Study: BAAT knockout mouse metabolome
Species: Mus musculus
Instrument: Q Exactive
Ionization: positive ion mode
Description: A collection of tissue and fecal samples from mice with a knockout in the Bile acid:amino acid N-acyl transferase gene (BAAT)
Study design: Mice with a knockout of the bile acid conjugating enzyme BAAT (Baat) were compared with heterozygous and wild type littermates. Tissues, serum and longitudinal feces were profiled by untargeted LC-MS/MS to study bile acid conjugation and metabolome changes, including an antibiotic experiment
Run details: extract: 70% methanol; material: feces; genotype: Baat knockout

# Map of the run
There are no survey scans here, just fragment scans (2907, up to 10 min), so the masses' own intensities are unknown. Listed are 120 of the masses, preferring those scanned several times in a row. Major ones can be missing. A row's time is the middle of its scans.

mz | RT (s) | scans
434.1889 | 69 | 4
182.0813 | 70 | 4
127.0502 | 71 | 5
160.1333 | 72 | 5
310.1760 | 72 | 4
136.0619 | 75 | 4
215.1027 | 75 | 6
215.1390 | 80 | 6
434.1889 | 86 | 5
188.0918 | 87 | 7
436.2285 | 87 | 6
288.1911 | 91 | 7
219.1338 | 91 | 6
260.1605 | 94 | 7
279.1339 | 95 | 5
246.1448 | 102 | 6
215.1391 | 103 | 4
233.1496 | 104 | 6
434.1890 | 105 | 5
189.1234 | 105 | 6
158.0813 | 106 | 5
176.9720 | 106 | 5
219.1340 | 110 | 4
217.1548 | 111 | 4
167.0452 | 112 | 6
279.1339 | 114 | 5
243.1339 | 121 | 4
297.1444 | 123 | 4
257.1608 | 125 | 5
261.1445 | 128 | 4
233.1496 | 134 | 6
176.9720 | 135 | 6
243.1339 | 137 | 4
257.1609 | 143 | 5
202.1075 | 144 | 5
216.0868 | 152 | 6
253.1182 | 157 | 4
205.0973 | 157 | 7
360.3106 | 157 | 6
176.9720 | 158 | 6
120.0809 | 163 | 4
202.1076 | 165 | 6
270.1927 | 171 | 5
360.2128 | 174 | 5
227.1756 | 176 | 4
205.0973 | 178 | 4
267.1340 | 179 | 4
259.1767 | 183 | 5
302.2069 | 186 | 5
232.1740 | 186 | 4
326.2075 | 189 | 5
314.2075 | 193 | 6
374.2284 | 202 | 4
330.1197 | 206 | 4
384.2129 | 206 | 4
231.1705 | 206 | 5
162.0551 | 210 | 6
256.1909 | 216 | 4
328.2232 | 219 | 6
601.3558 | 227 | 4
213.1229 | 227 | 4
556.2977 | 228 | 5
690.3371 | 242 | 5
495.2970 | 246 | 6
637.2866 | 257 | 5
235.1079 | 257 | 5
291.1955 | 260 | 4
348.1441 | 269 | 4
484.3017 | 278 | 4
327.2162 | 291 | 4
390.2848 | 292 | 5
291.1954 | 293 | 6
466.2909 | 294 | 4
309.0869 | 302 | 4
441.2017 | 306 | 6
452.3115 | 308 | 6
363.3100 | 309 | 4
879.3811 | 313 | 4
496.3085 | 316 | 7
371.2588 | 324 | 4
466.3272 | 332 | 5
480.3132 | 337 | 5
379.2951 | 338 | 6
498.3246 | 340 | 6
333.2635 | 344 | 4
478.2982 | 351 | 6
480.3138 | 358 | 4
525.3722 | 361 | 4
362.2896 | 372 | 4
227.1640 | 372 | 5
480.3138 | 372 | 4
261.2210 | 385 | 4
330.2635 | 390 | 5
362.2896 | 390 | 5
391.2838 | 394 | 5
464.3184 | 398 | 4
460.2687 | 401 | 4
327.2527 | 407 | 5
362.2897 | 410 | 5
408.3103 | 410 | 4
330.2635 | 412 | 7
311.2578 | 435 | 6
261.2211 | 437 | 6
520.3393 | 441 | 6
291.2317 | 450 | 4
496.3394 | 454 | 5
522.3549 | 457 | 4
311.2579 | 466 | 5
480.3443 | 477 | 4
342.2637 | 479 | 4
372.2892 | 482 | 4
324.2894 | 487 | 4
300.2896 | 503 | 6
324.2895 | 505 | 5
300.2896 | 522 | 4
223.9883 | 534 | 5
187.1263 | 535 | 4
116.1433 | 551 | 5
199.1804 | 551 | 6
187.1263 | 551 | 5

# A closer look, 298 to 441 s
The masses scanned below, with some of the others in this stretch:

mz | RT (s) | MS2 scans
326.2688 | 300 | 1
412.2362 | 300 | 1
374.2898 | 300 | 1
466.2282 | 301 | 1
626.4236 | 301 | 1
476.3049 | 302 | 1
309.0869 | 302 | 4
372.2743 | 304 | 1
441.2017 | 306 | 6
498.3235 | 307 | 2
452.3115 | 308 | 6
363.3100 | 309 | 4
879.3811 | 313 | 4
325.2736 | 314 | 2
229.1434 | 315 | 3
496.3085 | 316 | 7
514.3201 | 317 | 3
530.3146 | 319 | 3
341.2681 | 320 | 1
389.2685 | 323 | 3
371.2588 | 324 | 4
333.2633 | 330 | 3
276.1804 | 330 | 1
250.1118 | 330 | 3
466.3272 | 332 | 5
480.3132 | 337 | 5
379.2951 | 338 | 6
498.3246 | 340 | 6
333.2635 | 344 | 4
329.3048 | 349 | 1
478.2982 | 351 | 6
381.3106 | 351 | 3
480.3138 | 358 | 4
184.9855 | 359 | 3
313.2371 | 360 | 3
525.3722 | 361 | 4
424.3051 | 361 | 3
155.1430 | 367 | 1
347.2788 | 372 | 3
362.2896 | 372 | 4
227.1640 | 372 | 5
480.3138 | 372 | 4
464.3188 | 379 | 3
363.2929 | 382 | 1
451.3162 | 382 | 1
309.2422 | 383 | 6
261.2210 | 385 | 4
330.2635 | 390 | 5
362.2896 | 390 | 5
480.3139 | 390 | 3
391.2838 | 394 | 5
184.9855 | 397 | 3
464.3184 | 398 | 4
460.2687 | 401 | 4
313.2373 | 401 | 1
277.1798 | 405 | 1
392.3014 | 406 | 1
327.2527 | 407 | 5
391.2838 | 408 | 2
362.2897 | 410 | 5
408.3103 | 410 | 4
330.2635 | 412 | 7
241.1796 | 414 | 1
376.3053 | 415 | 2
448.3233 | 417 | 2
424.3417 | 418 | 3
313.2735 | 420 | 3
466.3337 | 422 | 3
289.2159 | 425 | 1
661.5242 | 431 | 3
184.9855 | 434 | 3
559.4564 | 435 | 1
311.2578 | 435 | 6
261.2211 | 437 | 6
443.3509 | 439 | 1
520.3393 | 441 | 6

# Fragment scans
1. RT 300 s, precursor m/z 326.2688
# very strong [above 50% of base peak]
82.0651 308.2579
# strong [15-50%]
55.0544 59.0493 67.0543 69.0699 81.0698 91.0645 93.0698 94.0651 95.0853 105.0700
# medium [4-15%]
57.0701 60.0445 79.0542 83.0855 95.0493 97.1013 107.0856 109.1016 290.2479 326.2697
Losses from the precursor: H2O to 308.2579, 2 H2O to 290.2479. Fragments: 308.2579 C19H34NO2+, 94.0651 C6H8N+, 82.0651 C5H8N+, 81.0698 C6H9+, 67.0543 C5H7+, 59.0493 C3H7O+. A weak lead: SPB 19:3;O3, C19H35NO3, [M+H]+.

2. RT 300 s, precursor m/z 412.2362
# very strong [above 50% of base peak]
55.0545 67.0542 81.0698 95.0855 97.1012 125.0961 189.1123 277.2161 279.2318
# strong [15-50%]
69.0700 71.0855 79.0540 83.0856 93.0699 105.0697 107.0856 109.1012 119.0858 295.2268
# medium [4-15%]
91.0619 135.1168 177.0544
Ion C18H38NO7S+, likely [M+NH4]+ of C18H34O7S; structure open.

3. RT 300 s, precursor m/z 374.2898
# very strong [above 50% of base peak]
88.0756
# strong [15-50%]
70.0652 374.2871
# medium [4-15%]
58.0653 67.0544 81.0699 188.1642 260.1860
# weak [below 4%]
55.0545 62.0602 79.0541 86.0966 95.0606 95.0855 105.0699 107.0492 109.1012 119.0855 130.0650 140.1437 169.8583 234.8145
Ion C20H40NO5+, likely [M+H]+ of C20H39NO5; structure open.

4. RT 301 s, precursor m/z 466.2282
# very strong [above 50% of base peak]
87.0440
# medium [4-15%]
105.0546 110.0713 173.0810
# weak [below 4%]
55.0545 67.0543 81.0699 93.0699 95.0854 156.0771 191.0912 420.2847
Ion C20H36NO11+, likely [M+NH4]+ of C20H32O11; structure open.
Chance of each structure for C20H32O11 [M+NH4]+: CC(O)CC(=O)OC(C)CC(=O)OC(C)CC(=O)OC(C)CC(=O)OC(C)CC(=O)O (46%); not listed (54%)

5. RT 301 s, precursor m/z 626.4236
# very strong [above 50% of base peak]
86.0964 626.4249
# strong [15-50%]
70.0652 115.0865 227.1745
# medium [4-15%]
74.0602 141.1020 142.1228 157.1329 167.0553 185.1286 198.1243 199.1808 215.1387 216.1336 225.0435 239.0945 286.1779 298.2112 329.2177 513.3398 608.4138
Losses from the precursor: H2O to 608.4138. Ion C30H56N7O7+, likely [M+H]+ of C30H55N7O7; structure open. Likely class: Carboxylic acids and derivatives.

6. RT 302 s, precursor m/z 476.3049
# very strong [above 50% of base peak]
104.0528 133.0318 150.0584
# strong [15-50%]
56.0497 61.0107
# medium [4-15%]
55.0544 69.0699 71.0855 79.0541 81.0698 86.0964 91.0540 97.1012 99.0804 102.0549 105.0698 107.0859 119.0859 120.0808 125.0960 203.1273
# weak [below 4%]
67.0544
Fragments with one fitting formula: 125.0960 C8H13O+, 102.0549 C4H8NO2+, 81.0698 C6H9+, 56.0497 C3H6N+, 55.0544 C4H7+. Formula candidates: C24H46NO6S+ 0.28.

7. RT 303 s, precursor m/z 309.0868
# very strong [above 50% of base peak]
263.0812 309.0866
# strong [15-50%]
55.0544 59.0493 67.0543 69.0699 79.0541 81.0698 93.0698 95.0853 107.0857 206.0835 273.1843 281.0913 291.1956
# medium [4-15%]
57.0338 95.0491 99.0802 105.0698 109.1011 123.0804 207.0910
Losses from the precursor: CO to 281.0913, CH2O2 to 263.0812. [M+H]+ of C17H12N2O4; best candidate, uncertain: Flazin, O=C(O)c1cc2c([nH]c3ccccc32)c(-c2ccc(CO)o2)n1.

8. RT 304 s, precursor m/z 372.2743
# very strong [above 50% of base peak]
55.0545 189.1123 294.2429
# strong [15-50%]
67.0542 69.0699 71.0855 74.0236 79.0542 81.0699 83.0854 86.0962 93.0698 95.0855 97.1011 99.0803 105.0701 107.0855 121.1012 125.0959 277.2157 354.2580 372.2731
Ion C20H38NO5+, likely [M+H]+ of C20H37NO5; structure open.

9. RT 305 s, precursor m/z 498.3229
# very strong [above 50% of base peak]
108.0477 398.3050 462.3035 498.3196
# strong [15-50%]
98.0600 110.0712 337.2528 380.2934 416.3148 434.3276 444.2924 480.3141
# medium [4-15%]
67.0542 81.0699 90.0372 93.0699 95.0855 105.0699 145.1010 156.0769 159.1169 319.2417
Losses from the precursor: 3 H2O to 444.2924. Fragments with one fitting formula: 110.0712 C5H8N3+, 98.0600 C5H8NO+, 95.0855 C7H11+, 81.0699 C6H9+, 67.0542 C5H7+. Often a marker: 110.0712 (histidine immonium); isomers are possible. Formula candidates: C27H48NO5S+ 0.36.

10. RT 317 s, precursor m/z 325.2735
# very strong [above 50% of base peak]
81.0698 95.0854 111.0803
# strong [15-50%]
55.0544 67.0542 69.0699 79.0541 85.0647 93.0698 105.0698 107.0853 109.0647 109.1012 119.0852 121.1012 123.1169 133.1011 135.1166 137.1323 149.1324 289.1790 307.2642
Losses from the precursor: H2O to 307.2642. Fragments with one fitting formula: 111.0803 C7H11O+, 109.1012 C8H13+, 95.0854 C7H11+, 81.0698 C6H9+, 67.0542 C5H7+.

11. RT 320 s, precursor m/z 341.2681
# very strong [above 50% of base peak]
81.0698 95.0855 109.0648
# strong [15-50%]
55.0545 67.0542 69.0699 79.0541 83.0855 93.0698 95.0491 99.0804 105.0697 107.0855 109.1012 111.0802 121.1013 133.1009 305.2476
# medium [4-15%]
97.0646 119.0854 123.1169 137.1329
Peaks explained: 109.0648 C7H9O+, 95.0855 C7H11+, 81.0698 C6H9+. Level 3: related to FA 20:3;O2, with +H2 (+2.0157 Da). That gives C20H36O4 ([M+H]+). The scaffold is a hypothesis.

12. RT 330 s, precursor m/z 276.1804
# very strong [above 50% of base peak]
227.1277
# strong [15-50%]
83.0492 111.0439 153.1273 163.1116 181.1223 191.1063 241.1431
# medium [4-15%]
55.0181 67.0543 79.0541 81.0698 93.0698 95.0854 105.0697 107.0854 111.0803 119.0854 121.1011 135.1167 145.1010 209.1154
Fragment formulas: 241.1431 C13H21O4+, 227.1277 C12H19O4+. Level 3: related to the [M+NH4]+ ion of 4-Oxododecanedioic acid, O=C(O)CCCCCCCC(=O)CCC(=O)O, with +CH2 (+14.0157 Da). That gives C13H22O5 ([M+NH4]+). The scaffold is a hypothesis.

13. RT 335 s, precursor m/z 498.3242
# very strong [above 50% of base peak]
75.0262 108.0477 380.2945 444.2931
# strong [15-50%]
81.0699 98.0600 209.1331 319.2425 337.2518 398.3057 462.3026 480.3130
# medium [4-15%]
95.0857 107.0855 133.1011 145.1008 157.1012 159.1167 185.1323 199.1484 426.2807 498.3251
Composition C27H48NO5S+; not identified further.

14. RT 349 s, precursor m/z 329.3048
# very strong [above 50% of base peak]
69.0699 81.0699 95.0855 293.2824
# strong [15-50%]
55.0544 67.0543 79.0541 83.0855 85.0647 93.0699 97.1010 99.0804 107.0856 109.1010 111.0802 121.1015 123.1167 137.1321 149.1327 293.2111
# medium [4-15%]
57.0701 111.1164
Ion C20H41O3+, likely [M+H]+ of C20H40O3; structure open.

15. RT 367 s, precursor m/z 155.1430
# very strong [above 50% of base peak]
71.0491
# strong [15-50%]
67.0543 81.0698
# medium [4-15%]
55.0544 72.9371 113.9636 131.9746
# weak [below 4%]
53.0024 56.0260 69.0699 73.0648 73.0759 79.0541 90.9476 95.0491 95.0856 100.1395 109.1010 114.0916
Composition C10H19O+; not identified further.

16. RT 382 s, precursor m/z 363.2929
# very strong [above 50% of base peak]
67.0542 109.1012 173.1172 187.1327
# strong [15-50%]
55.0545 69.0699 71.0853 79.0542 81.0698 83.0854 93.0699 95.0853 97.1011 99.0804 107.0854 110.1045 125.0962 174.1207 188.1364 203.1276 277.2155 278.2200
A weak lead: FA 18:1;O3 methyl ester, C19H36O5, [M+NH4]+. What was isolated is the M+1 isotope of that ion.

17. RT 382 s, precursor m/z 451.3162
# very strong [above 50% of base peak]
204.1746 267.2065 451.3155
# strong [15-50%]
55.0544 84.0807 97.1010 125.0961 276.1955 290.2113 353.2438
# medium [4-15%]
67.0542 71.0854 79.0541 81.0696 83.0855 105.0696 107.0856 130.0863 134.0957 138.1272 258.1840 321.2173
Ion C25H43N2O5+, likely [M+H]+ of C25H42N2O5; structure open.

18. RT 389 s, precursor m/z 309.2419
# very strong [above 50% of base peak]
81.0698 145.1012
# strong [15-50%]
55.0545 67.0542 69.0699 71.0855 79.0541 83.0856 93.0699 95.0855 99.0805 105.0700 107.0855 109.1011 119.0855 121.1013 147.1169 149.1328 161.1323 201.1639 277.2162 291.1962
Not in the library, but it fragments like FA 18:3;O offset by +14.0157 = +CH2. Ion C19H33O3+, neutral C19H32O3. Likely change: one more CH2 (methylated form or homolog). The scaffold is a hypothesis.

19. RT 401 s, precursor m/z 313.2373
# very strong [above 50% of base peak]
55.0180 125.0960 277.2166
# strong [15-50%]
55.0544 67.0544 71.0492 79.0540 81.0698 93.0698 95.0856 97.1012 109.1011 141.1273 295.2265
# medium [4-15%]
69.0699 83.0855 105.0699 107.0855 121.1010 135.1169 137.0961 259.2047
Losses from the precursor: H2O to 295.2265, 2 H2O to 277.2166. A weak lead: FA 18:2;O2, C18H32O4, [M+H]+.

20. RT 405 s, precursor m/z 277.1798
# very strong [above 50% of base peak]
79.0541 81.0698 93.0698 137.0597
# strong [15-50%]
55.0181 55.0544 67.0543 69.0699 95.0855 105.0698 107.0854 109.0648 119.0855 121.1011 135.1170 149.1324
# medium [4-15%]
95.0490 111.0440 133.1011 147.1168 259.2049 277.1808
Fragment formulas: 137.0597 C8H9O2+, 93.0698 C7H9+, 81.0698 C6H9+, 79.0541 C6H7+. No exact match. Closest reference: FA 18:4;O ([M+H-H2O]+ 275.2006), shifted by +1.9793 (+O -CH2). That gives C17H25O3+. The link is tentative.

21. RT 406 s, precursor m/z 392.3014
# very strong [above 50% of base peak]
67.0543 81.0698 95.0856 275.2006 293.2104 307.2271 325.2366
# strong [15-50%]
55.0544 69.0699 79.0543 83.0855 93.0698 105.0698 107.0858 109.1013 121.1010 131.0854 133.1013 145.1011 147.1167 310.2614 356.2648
Ion C20H42NO6+, likely [M+NH4]+ of C20H38O6; structure open.
Chance of each structure for C20H38O6 [M+NH4]+: Dimethyl (+/-)-phloionate, COC(=O)CCCCCCCC(O)C(O)CCCCCCCC(=O)OC (20%); not listed (80%)

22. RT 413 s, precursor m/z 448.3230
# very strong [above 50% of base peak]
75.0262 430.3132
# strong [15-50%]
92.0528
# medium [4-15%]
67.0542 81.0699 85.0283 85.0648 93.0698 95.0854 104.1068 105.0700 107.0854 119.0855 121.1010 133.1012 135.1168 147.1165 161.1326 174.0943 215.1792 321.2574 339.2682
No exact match. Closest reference: Met-HDCA, CSCCC(NC(=O)CCC(C)C1CCC2C3CC(O)C4CC(O)CCC4(C)C3CCC12C)C(=O)O ([M+H-H2O]+ 506.3299), shifted by -58.0055 (-C2H2O2). Ion formula C27H46NO2S+. The link is tentative.

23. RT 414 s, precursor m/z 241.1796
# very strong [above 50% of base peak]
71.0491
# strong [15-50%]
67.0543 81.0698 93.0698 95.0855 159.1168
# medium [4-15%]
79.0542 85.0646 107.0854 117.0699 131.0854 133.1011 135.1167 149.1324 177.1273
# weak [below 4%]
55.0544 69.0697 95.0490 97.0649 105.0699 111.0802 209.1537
Fragments: 93.0698 C7H9+, 81.0698 C6H9+, 71.0491 C4H7O+. Composition C14H25O3+; not identified further.

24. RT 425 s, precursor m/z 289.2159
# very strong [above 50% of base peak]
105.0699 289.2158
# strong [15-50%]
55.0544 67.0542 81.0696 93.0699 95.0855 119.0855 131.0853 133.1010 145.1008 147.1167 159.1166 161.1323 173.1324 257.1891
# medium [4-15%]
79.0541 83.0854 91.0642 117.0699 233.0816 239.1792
Composition C19H29O2+; not identified further.

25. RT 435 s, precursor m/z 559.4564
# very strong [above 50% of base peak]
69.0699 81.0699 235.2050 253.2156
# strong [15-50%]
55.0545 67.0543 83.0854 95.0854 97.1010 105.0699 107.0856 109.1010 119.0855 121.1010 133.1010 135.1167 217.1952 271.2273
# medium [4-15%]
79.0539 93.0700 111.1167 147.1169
Formula C32H62O7 ([M+H]+), rings plus double bonds: 2. No structure assigned.

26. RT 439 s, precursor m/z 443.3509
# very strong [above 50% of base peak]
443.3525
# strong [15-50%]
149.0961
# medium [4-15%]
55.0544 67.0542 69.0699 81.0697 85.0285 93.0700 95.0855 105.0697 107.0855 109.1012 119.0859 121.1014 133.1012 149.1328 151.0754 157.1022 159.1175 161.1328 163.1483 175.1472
Assigned ions: 163.1483 C12H19+, 151.0754 C9H11O2+, 149.0961 C10H13O+, 121.1014 C9H13+, 95.0855 C7H11+, 93.0700 C7H9+. Ion C29H47O3+, likely [M+H]+ of C29H46O3; structure open. Likely class: Prenol lipids.

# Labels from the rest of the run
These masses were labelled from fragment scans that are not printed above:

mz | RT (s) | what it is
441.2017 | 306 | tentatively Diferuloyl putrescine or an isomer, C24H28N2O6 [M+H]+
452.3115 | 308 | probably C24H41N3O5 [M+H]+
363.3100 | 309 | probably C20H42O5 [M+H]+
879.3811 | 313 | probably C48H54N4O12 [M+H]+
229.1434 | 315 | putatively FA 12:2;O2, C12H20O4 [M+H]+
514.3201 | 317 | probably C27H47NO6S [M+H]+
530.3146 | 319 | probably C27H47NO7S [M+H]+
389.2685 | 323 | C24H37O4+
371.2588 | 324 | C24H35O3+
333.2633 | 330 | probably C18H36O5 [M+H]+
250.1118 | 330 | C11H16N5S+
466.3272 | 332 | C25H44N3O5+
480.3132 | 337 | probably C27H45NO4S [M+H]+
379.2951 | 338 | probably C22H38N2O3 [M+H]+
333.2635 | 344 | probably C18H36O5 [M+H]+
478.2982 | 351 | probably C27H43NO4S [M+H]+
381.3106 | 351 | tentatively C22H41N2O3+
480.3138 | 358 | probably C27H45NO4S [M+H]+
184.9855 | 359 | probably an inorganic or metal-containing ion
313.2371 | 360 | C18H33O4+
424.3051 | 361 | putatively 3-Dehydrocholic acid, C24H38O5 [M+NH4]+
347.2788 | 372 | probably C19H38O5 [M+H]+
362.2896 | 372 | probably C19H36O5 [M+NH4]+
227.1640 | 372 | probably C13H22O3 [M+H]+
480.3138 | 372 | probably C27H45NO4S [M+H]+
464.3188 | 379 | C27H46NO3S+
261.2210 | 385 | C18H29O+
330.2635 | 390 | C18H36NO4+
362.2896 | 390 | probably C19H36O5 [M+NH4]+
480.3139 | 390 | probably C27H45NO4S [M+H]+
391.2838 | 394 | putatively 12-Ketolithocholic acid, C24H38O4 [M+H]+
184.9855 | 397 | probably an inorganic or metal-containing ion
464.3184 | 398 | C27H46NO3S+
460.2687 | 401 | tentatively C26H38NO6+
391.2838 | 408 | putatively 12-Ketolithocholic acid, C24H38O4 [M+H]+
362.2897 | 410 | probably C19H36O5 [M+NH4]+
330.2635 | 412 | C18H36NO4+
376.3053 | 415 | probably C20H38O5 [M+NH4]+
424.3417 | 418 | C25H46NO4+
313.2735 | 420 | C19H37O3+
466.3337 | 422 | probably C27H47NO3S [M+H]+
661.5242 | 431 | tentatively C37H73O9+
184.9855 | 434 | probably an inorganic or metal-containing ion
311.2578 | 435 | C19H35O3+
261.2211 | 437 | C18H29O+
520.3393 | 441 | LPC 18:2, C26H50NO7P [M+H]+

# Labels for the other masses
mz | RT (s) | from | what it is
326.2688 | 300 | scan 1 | tentatively SPB 19:3;O3, C19H35NO3 [M+H]+
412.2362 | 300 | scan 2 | probably C18H34O7S [M+NH4]+
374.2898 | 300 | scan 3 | probably C20H39NO5 [M+H]+
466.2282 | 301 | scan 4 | probably C20H32O11 [M+NH4]+
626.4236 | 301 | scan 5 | probably C30H55N7O7 [M+H]+
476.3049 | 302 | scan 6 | unlabelled
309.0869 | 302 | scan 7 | tentatively Flazin, C17H12N2O4 [M+H]+
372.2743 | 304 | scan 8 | probably C20H37NO5 [M+H]+
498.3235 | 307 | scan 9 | unlabelled
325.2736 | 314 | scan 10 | unlabelled
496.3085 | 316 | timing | probably [M+H-H2O]+ of the molecule that gives 514.3201 (C27H47NO6S)
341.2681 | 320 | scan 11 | probably C20H36O4 [M+H]+
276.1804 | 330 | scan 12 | probably C13H22O5 [M+NH4]+
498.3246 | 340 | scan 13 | C27H48NO5S+
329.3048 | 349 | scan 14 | probably C20H40O3 [M+H]+
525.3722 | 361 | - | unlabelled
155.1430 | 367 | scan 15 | C10H19O+
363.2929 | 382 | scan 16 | perhaps an isotope peak of C19H40NO5+
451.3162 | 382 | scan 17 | probably C25H42N2O5 [M+H]+
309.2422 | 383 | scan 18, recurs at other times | C19H33O3+ (perhaps background, or a peak's tail)
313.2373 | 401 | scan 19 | tentatively FA 18:2;O2, C18H32O4 [M+H]+
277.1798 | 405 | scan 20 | C17H25O3+
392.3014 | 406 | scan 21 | probably C20H38O6 [M+NH4]+
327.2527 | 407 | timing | probably [M+H-H2O]+ of the molecule that gives 362.2897 (C19H36O5)
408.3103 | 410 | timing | probably [M+NH4]+ of the molecule that gives 391.2838 (putatively 12-Ketolithocholic acid)
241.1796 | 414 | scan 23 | C14H25O3+
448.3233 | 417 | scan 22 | C27H46NO2S+
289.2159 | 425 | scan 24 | C19H29O2+
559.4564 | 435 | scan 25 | probably C32H62O7 [M+H]+
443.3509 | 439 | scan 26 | probably C29H46O3 [M+H]+

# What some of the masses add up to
- At 317 s, 2 masses probably come from one molecule, C27H47NO6S: 514.3201 [M+H]+ and 496.3085 [M+H-H2O]+.
- At 408 s, 2 masses probably come from one molecule, putatively 12-Ketolithocholic acid (C24H38O4): 391.2838 [M+H]+ and 408.3103 [M+NH4]+.
- At 410 s, 2 masses probably come from one molecule, C19H36O5: 362.2897 [M+NH4]+ and 327.2527 [M+H-H2O]+.